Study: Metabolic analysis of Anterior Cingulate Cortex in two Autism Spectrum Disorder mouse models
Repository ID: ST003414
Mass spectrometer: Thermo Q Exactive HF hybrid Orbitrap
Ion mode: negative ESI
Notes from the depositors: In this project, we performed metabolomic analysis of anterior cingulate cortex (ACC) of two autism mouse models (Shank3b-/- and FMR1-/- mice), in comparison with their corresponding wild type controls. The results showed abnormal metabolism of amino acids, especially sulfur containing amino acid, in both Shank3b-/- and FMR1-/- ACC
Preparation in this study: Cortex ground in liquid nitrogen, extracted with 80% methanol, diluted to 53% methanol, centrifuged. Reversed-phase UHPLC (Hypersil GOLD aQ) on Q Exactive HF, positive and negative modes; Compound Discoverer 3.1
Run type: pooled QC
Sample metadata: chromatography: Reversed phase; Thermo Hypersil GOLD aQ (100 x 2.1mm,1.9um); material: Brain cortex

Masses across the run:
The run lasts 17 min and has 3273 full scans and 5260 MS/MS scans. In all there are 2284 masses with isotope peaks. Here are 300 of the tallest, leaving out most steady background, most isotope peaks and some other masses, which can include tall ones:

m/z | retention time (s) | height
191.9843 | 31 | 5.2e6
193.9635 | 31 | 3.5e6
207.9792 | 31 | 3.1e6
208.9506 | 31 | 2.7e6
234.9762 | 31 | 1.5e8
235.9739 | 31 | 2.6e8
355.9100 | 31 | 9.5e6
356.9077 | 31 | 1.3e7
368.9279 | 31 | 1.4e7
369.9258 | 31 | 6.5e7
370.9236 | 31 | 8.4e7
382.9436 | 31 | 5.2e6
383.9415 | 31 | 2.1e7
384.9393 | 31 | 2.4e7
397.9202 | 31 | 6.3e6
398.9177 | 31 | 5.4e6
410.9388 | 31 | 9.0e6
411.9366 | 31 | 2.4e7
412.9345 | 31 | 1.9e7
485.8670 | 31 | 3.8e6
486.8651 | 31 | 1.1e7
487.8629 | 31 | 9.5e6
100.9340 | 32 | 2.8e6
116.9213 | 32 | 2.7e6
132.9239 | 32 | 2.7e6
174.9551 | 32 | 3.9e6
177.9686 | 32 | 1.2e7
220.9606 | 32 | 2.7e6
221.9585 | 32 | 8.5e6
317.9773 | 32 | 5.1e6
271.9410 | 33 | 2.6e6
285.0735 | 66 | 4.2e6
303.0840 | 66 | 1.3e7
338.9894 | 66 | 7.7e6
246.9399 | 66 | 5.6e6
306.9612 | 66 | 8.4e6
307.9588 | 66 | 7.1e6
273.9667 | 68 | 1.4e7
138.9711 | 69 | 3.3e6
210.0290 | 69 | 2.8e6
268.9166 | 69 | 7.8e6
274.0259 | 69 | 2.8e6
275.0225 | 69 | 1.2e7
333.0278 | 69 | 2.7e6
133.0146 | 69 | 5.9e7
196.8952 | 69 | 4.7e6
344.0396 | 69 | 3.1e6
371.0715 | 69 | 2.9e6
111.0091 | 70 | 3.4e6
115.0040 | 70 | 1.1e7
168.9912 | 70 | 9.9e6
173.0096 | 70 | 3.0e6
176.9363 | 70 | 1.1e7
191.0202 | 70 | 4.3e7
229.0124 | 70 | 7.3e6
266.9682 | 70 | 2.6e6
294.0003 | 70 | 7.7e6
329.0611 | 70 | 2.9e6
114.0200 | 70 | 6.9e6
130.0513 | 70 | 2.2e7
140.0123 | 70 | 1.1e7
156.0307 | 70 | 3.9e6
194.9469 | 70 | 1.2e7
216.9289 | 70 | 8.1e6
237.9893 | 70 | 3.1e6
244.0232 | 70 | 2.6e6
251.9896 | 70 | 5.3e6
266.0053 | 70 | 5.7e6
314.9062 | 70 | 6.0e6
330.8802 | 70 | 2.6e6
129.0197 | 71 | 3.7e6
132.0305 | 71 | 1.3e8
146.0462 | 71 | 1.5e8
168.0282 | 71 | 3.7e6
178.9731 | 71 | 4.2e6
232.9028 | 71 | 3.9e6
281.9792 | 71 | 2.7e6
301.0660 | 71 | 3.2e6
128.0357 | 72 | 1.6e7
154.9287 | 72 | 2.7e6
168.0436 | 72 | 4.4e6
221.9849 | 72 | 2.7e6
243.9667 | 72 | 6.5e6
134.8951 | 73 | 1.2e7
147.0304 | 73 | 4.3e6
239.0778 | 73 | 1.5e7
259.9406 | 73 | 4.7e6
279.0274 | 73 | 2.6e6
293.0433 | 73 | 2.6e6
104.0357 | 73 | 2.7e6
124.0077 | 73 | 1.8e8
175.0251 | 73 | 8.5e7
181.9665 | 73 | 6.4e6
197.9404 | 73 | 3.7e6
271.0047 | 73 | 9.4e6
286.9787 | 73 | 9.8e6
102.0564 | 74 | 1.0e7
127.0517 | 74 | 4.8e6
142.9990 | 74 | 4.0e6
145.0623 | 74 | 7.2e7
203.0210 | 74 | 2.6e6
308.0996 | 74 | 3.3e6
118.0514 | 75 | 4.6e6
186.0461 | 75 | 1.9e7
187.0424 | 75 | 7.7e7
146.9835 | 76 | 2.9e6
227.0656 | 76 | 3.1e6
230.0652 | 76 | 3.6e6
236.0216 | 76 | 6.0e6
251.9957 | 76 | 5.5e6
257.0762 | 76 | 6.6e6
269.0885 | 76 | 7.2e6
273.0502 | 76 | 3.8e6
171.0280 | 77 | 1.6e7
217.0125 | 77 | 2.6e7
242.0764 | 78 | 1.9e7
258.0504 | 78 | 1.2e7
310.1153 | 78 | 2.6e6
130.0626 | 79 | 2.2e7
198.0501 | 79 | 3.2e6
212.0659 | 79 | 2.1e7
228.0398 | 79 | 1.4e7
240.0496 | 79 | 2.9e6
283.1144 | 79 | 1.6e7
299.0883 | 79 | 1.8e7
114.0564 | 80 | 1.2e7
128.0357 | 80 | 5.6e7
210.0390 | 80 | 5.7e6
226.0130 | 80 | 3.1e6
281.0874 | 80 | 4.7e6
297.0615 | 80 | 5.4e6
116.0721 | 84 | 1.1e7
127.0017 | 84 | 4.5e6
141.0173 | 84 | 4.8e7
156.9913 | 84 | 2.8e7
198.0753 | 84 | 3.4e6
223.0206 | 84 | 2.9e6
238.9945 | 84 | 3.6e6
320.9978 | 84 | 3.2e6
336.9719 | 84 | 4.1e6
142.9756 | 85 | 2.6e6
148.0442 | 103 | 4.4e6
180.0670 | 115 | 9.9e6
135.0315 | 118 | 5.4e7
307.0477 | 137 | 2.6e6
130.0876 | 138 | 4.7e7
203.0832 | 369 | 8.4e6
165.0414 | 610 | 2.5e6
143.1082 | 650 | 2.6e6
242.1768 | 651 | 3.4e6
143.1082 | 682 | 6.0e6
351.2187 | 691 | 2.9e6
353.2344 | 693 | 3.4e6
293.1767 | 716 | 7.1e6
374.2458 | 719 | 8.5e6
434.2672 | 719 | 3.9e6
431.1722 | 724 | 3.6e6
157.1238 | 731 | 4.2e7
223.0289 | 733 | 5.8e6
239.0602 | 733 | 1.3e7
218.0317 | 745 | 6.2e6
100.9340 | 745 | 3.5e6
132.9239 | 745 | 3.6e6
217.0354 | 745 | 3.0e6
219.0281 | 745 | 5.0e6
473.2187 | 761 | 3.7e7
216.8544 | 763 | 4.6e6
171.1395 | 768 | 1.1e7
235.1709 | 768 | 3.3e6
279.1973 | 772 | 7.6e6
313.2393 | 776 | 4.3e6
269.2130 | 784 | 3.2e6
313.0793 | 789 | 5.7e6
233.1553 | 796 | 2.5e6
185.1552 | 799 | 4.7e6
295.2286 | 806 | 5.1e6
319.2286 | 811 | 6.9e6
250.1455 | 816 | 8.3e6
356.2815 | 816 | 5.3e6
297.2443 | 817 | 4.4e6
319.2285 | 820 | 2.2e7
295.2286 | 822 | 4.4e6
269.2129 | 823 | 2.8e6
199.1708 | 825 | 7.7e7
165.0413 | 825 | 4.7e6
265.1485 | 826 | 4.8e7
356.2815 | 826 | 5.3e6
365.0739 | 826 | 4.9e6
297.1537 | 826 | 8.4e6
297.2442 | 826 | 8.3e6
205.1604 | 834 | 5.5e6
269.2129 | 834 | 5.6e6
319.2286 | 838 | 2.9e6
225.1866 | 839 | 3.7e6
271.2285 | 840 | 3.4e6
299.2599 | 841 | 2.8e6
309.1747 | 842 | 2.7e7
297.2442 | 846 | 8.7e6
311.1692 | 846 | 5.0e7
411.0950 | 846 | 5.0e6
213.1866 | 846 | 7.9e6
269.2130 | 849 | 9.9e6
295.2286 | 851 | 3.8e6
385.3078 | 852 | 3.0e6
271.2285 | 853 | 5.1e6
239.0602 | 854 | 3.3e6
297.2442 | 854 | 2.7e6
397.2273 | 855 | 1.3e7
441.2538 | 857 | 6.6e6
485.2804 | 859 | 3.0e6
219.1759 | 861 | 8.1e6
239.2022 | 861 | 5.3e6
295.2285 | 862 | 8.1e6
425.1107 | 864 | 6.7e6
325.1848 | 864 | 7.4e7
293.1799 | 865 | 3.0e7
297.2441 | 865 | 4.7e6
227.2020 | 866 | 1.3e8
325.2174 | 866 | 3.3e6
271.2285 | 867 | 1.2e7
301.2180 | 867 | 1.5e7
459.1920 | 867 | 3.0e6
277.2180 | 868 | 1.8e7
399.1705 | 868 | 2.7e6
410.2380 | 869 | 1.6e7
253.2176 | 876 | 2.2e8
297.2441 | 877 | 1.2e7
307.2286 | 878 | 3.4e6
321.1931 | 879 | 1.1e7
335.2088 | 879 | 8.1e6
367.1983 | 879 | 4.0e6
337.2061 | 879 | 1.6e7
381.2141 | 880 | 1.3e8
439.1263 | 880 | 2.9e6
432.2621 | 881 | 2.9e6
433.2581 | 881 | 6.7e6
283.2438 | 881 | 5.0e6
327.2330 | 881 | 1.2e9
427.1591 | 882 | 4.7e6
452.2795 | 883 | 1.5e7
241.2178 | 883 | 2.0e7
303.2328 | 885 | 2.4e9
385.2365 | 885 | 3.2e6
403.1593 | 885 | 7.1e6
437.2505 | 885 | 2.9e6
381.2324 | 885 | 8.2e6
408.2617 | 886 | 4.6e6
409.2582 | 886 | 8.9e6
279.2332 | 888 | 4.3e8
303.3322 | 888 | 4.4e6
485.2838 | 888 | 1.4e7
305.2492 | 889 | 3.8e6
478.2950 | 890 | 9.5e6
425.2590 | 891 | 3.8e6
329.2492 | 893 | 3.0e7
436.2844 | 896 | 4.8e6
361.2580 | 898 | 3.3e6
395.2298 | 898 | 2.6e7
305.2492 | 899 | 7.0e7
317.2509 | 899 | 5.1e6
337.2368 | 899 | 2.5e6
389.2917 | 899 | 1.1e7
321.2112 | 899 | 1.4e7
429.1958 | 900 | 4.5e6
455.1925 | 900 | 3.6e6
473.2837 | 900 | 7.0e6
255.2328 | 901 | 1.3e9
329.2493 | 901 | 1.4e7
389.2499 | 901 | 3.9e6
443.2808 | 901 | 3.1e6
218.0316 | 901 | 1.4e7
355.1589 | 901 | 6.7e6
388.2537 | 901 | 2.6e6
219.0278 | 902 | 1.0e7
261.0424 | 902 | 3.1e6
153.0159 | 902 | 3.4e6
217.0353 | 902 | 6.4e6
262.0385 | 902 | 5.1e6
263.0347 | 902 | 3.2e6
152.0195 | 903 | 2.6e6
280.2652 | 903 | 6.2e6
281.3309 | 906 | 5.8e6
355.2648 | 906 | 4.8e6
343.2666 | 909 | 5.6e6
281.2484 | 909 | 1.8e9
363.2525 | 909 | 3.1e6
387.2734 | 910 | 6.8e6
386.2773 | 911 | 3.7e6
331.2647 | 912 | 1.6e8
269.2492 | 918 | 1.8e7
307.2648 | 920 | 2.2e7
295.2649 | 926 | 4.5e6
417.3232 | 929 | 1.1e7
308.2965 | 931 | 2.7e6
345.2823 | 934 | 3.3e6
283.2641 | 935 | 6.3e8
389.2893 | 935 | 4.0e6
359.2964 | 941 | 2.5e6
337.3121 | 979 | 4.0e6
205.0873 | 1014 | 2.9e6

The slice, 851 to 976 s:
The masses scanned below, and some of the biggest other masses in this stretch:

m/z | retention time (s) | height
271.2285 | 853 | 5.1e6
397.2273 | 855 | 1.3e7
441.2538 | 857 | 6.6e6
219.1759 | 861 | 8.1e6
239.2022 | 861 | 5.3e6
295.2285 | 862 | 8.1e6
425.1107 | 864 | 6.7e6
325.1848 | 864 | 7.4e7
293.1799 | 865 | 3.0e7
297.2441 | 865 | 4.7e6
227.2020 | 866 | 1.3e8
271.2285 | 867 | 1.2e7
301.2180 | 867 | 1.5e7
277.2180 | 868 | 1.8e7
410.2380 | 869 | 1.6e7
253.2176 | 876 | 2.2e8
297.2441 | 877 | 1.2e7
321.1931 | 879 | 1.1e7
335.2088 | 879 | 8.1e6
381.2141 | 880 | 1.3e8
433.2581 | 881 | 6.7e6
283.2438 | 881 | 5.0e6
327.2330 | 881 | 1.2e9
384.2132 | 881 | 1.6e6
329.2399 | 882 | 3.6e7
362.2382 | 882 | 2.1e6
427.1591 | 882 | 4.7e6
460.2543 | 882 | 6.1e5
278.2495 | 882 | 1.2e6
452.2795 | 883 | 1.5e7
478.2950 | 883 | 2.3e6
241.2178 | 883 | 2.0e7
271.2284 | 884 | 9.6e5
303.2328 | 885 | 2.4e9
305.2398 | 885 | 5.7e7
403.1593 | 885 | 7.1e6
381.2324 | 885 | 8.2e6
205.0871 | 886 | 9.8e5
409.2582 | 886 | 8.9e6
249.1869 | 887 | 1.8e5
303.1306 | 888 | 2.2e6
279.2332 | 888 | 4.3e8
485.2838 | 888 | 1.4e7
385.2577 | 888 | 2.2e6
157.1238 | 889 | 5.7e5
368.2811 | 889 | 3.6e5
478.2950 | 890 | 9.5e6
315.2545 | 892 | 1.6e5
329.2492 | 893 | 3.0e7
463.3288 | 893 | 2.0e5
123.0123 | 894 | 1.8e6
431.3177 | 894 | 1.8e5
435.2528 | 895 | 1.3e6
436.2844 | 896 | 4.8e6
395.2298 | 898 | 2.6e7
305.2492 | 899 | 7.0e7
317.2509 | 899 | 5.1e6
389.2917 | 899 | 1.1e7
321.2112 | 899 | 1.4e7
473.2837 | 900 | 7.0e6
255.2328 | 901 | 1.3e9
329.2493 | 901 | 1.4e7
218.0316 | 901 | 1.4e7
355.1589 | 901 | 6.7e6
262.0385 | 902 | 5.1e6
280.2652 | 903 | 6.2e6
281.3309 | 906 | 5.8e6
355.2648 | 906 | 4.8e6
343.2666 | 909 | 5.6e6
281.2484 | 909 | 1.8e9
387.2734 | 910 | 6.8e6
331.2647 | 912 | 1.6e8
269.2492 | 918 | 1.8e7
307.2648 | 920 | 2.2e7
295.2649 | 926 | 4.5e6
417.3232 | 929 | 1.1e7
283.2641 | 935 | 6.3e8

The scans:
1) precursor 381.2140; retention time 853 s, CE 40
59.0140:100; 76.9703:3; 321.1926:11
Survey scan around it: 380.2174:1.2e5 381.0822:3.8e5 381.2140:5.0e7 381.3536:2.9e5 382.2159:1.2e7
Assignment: Candidate ion formulas, none certain: C17H33O9- 0.88; C18H37O4S2- 0.11. If C17H33O9-: peaks explained: 321.1926 C15H29O7-, 59.0140 C2H3O2-. Neutral losses: C2H4O2 to 321.1926.

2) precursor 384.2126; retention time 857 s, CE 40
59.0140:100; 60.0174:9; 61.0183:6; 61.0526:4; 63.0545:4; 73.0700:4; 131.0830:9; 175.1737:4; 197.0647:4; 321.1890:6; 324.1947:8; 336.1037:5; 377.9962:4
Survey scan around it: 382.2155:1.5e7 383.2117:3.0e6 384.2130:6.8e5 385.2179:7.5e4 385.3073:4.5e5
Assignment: No confident match or formula.

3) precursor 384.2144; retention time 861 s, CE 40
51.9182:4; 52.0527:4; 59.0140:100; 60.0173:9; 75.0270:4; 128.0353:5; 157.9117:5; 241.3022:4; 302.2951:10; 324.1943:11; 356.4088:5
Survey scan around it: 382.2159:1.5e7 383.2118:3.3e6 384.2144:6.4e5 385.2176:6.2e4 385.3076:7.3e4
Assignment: Candidate ion formulas, none certain: C18H30N3O6- 0.46. Neutral losses: C2H4O2 to 324.1943.

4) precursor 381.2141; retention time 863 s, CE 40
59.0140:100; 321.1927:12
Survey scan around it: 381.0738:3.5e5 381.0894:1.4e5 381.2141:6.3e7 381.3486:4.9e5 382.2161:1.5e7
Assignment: Ion formula probably C17H33O9-. A better scan would help confirm this. Confidence 0.76.
Peaks:
  321.1927 C15H29O7-
  59.0140 C2H3O2-

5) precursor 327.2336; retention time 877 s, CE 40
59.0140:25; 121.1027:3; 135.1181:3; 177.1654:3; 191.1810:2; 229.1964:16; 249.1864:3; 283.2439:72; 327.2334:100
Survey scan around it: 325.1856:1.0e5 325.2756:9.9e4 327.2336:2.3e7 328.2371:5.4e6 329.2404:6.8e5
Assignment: FA 22:6, C22H32O2, [M-H]- (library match).
Peaks:
  327.2334 C22H31O2- (precursor)
  283.2439 C21H31-
  249.1864 C16H25O2-
  229.1964 C17H25-
  191.1810 C14H23-
  177.1654 C13H21-
  135.1181 C10H15-
  121.1027 C9H13-
  59.0140 C2H3O2-

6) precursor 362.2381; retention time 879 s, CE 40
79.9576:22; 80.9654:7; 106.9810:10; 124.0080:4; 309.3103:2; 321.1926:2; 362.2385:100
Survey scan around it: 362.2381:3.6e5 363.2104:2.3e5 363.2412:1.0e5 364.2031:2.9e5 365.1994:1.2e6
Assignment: The ion is C18H36NO4S-. Confidence 1.00. Likely class: Fatty Acyls.
Peaks:
  362.2385 C18H36NO4S- (precursor)
  124.0080 C2H6NO3S-
  106.9810 C2H3O3S-
  80.9654 HO3S-

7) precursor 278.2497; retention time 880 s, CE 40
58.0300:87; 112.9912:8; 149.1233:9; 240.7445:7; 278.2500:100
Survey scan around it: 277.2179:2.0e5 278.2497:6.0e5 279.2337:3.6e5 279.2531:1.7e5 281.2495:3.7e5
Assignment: C18H32NO-; most likely C18H33NO as [M-H]-. No structure assigned. Confidence 0.78.
Peaks:
  278.2500 C18H32NO- (precursor)
  58.0300 C2H4NO-

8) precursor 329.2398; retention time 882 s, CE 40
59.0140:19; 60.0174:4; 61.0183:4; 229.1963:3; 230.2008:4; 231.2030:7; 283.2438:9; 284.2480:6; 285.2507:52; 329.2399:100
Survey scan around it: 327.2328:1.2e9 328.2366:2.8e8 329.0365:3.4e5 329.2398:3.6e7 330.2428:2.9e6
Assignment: Neutral losses: CO2 to 285.2507.

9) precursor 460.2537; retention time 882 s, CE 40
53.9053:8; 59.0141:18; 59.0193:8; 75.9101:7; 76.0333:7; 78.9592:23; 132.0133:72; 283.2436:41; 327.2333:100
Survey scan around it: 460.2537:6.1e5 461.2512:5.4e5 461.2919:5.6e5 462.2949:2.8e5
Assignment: Ion formula probably C26H38NO4S-. Confidence 0.51.
Peaks:
  327.2333 C22H31O2-
  283.2436 C21H31-
  132.0133 C4H6NO2S-
  59.0141 C2H3O2-

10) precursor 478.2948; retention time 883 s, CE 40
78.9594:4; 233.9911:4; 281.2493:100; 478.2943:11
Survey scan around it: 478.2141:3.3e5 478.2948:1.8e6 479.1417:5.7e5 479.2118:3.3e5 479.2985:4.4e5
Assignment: lysophosphatidylethanolamine; LPE 18:1; C23H46NO7P; [M-H]-. Double-bond position and branching are not determined.
Peaks:
  478.2943 C23H45NO7P- (precursor)
  281.2493 C18H33O2-
  78.9594 O3P-

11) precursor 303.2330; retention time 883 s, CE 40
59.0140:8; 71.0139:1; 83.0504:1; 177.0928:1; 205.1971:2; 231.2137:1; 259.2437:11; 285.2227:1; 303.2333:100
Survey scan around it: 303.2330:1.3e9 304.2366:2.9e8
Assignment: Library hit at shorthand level: FA 20:4 | C20H32O2 | [M-H]-. Double-bond position and branching are not determined.
Peaks:
  303.2333 C20H31O2- (precursor)
  285.2227 C20H29O-
  259.2437 C19H31-
  205.1971 C15H25-
  177.0928 C11H13O2-
  83.0504 C5H7O-
  71.0139 C3H3O2-
  59.0140 C2H3O2-

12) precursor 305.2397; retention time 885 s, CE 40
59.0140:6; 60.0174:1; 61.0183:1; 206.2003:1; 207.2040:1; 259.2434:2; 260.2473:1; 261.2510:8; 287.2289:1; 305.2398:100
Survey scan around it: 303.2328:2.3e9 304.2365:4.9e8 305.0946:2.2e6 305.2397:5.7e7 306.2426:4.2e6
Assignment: Neutral losses: CO2 to 261.2510.

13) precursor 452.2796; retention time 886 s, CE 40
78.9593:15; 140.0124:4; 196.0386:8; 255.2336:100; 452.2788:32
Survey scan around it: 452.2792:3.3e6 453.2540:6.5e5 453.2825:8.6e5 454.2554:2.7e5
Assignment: Fragments are those of a lysophosphatidylethanolamine. Mass fits LPE 16:0, C21H44NO7P, as [M-H]-. Branching and the place of the chain on the backbone are not determined.
Peaks:
  452.2788 C21H43NO7P- (precursor)
  255.2336 C16H31O2-
  196.0386 C5H11NO5P-
  140.0124 C2H7NO4P-
  78.9593 O3P-

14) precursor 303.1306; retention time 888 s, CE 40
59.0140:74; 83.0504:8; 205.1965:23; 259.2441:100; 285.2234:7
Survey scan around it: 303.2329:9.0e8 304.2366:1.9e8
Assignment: Unknown. The spectrum may be mixed.

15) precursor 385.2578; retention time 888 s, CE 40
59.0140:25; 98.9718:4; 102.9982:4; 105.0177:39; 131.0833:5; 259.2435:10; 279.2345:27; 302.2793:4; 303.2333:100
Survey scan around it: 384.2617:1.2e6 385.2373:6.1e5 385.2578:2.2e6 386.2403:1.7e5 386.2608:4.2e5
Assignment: No annotation.

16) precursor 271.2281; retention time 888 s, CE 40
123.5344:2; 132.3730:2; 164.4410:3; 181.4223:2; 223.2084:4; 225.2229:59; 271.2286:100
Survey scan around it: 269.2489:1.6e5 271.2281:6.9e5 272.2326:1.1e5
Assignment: The ion is C16H31O3-. Confidence 1.00. Likely class: Fatty Acyls.
Peaks:
  271.2286 C16H31O3- (precursor)
  225.2229 C15H29O-

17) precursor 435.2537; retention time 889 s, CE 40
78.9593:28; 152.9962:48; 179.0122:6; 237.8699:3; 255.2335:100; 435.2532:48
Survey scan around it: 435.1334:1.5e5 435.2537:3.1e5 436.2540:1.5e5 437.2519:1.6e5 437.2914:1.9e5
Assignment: C21H40O7P-; most likely C21H41O7P as [M-H]-. No structure assigned. Confidence 0.98. Likely class: Glycerophospholipids.
Peaks:
  435.2532 C21H40O7P- (precursor)
  255.2335 C16H31O2-
  179.0122 C5H8O5P-
  152.9962 C3H6O5P-
  78.9593 O3P-

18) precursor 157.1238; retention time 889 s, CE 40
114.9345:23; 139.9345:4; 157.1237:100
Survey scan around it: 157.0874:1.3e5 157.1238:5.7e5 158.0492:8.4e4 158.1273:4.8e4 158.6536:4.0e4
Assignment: Ion formula probably C9H17O2-.

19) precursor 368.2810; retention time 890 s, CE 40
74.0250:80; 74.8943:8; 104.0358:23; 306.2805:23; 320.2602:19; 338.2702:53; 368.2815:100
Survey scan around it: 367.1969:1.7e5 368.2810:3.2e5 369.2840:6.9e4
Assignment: C21H38NO4-; most likely C21H39NO4 as [M-H]-. No structure assigned. Confidence 0.96. Likely class: Carboxylic acids and derivatives.
Peaks:
  368.2815 C21H38NO4- (precursor)
  338.2702 C20H36NO3-
  320.2602 C20H34NO2-
  306.2805 C20H36NO-
  104.0358 C3H6NO3-
  74.0250 C2H4NO2-

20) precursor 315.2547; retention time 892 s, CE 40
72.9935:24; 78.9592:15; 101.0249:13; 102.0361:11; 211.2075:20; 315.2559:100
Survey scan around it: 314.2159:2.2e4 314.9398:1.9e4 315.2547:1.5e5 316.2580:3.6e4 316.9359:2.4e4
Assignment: The ion is C18H35O4-. Confidence 0.92.
Peaks:
  315.2559 C18H35O4- (precursor)
  211.2075 C14H27O-
  101.0249 C4H5O3-
  72.9935 C2HO3-

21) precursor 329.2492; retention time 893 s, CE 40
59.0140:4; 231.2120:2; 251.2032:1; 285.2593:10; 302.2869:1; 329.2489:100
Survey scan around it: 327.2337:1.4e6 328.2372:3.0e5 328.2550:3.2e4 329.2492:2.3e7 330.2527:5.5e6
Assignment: C22H33O2-; most likely C22H34O2 as [M-H]-. No structure assigned. Confidence 0.99. Likely class: Fatty Acyls.
Peaks:
  329.2489 C22H33O2- (precursor)
  285.2593 C21H33-
  251.2032 C16H27O2-
  231.2120 C17H27-
  59.0140 C2H3O2-

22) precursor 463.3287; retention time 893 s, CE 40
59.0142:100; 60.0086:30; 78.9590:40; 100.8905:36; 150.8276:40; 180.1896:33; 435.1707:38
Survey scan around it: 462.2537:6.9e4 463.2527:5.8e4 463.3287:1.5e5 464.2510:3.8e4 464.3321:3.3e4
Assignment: Ion formula probably C24H47O8-. Much of the strong signal is not assigned to this ion.

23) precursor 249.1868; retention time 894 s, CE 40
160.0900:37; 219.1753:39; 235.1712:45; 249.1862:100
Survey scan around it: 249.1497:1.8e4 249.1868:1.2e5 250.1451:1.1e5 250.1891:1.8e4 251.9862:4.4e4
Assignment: C16H25O2-; most likely C16H26O2 as [M-H]-. No structure assigned. Confidence 0.99. Likely class: Benzene and substituted derivatives.
Structure candidates for C16H26O2 [M-H]-, most likely first:
  2,6-ditert-butyl-4-(methoxymethyl)phenol, COCc1cc(C(C)(C)C)c(O)c(C(C)(C)C)c1, p=28%
  4-(methoxymethyl)-2,6-bis(2-methylpropyl)phenol, COCc1cc(CC(C)C)c(O)c(CC(C)C)c1, p=6%
  Cc1cc(C(C)(C)CC(C)(C)C)cc(CO)c1O, p=6%
  2,6-di(butan-2-yl)-4-(methoxymethyl)phenol, CCC(C)c1cc(COC)cc(C(C)CC)c1O, p=4%
  not listed, p=56%
Peaks:
  249.1862 C16H25O2- (precursor)
  235.1712 C15H23O2-
  219.1753 C15H23O-
  160.0900 C11H12O-•

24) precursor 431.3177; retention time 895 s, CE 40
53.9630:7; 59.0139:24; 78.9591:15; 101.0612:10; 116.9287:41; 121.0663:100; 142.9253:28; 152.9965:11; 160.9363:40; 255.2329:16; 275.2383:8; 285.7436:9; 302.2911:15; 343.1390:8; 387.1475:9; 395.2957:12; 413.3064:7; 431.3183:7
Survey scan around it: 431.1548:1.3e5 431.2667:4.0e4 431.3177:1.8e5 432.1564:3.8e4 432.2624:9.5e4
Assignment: Ion formula probably C27H43O4-. Confidence 0.79.
Peaks:
  431.3183 C27H43O4- (precursor)
  413.3064 C27H41O3-
  395.2957 C27H39O2-
  275.2383 C19H31O-
  255.2329 C16H31O2-
  121.0663 C8H9O-
  101.0612 C5H9O2-
  59.0139 C2H3O2-

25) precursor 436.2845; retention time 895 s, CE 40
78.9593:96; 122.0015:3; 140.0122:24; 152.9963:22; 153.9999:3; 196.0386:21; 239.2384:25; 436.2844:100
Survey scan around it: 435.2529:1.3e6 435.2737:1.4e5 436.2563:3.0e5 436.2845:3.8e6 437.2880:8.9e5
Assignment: The ion is C21H43NO6P-. Confidence 1.00. Likely class: Glycerophospholipids.
Peaks:
  436.2844 C21H43NO6P- (precursor)
  239.2384 C16H31O-
  196.0386 C5H11NO5P-
  152.9963 C3H6O5P-
  140.0122 C2H7NO4P-
  78.9593 O3P-

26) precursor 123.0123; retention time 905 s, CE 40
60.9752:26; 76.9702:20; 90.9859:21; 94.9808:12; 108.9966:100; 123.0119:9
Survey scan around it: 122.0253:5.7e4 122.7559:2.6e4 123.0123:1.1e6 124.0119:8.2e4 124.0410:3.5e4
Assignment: Ion formula probably C3H7O3S-. Confidence 0.63.
Peaks:
  123.0119 C3H7O3S- (precursor)
  108.9966 C2H5O3S-
  94.9808 CH3O3S-
  90.9859 C2H3O2S-
  76.9702 CHO2S-
  60.9752 CHOS-

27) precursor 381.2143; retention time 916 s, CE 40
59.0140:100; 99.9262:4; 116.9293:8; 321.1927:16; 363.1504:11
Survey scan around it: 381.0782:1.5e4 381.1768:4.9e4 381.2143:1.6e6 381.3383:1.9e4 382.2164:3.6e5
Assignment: Ion formula probably C17H33O9-. A better scan would help confirm this. Confidence 0.76.
Peaks:
  321.1927 C15H29O7-
  59.0140 C2H3O2-

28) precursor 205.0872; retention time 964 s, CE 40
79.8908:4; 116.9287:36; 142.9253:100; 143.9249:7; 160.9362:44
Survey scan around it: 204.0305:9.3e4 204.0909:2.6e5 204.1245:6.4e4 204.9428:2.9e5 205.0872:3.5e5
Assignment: Reads as inorganic or metal-containing ion. Confidence 0.80.

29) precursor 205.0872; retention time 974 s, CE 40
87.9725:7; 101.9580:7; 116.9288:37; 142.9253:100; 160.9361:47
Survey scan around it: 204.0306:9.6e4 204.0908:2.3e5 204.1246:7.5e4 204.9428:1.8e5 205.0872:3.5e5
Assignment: Reads as inorganic or metal-containing ion. Confidence 0.80.

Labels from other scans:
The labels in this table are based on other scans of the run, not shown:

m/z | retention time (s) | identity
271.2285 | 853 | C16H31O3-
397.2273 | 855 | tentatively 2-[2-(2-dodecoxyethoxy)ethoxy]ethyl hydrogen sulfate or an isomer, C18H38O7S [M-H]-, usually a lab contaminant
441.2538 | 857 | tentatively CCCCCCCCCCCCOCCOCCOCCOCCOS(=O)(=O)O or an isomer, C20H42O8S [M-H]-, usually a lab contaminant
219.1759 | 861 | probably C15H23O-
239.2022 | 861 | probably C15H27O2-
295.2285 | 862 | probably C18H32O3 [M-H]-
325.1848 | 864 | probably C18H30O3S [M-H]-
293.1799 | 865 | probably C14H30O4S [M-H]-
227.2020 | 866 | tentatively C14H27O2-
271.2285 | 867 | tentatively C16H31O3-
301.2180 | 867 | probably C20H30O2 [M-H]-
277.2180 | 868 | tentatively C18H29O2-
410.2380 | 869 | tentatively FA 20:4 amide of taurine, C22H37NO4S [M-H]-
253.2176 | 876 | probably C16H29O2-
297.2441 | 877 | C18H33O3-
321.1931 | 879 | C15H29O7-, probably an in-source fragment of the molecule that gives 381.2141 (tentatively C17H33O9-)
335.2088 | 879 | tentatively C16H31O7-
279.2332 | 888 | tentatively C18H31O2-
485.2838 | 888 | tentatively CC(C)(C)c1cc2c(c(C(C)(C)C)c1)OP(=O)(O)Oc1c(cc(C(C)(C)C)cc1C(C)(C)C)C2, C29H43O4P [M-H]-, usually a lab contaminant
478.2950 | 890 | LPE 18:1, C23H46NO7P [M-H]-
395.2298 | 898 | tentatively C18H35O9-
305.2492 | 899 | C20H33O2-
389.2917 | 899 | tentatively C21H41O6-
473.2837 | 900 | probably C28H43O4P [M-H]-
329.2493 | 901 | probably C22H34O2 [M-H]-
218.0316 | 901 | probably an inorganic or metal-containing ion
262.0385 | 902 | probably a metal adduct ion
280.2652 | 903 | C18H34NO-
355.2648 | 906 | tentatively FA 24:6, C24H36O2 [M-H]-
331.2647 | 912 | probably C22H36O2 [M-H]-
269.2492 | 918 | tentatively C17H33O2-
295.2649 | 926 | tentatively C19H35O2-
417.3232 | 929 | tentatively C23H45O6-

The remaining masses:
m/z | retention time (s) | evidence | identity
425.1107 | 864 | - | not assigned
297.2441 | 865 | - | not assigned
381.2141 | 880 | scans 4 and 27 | tentatively C17H33O9-
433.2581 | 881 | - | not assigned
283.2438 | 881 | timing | probably an in-source fragment of the molecule that gives 327.2330 (putatively FA 22:6)
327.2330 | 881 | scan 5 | putatively FA 22:6, C22H32O2 [M-H]-
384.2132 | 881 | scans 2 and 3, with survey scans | probably an isotope peak of 381.2141
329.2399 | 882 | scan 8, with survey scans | probably an isotope peak of 327.2330
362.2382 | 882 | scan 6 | C18H36NO4S-
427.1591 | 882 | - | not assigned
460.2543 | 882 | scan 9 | tentatively C26H38NO4S-
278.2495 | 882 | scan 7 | probably C18H33NO [M-H]-
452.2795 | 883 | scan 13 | LPE 16:0, C21H44NO7P [M-H]-
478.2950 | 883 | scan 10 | LPE 18:1, C23H46NO7P [M-H]-
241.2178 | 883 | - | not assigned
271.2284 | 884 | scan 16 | C16H31O3-
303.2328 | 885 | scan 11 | putatively FA 20:4, C20H32O2 [M-H]-
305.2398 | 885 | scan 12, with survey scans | probably an isotope peak of 303.2328
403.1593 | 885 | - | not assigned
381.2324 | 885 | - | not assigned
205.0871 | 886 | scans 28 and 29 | probably an inorganic or metal-containing ion
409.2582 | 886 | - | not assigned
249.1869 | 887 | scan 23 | probably C16H26O2 [M-H]-
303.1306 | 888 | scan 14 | not assigned
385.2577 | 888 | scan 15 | not assigned
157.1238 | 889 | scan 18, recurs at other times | tentatively C9H17O2- (perhaps background, or a peak's tail)
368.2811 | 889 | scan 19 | probably C21H39NO4 [M-H]-
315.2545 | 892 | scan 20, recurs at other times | C18H35O4- (perhaps background, or a peak's tail)
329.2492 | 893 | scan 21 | probably C22H34O2 [M-H]-
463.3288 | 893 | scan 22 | tentatively C24H47O8- (the spectrum may be mixed)
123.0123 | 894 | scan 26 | tentatively C3H7O3S-
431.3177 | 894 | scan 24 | tentatively C27H43O4-
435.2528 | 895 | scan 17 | probably C21H41O7P [M-H]-
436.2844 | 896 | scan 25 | C21H43NO6P-
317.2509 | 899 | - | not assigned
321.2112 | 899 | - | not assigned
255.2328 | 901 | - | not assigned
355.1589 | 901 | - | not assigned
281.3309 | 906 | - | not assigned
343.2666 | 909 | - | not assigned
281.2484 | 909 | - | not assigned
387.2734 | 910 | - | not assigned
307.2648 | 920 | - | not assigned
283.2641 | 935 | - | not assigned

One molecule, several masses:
- At 881 s, 2 masses probably come from one molecule, putatively FA 22:6 (C22H32O2): 327.2330 [M-H]- and 283.2438 fragment.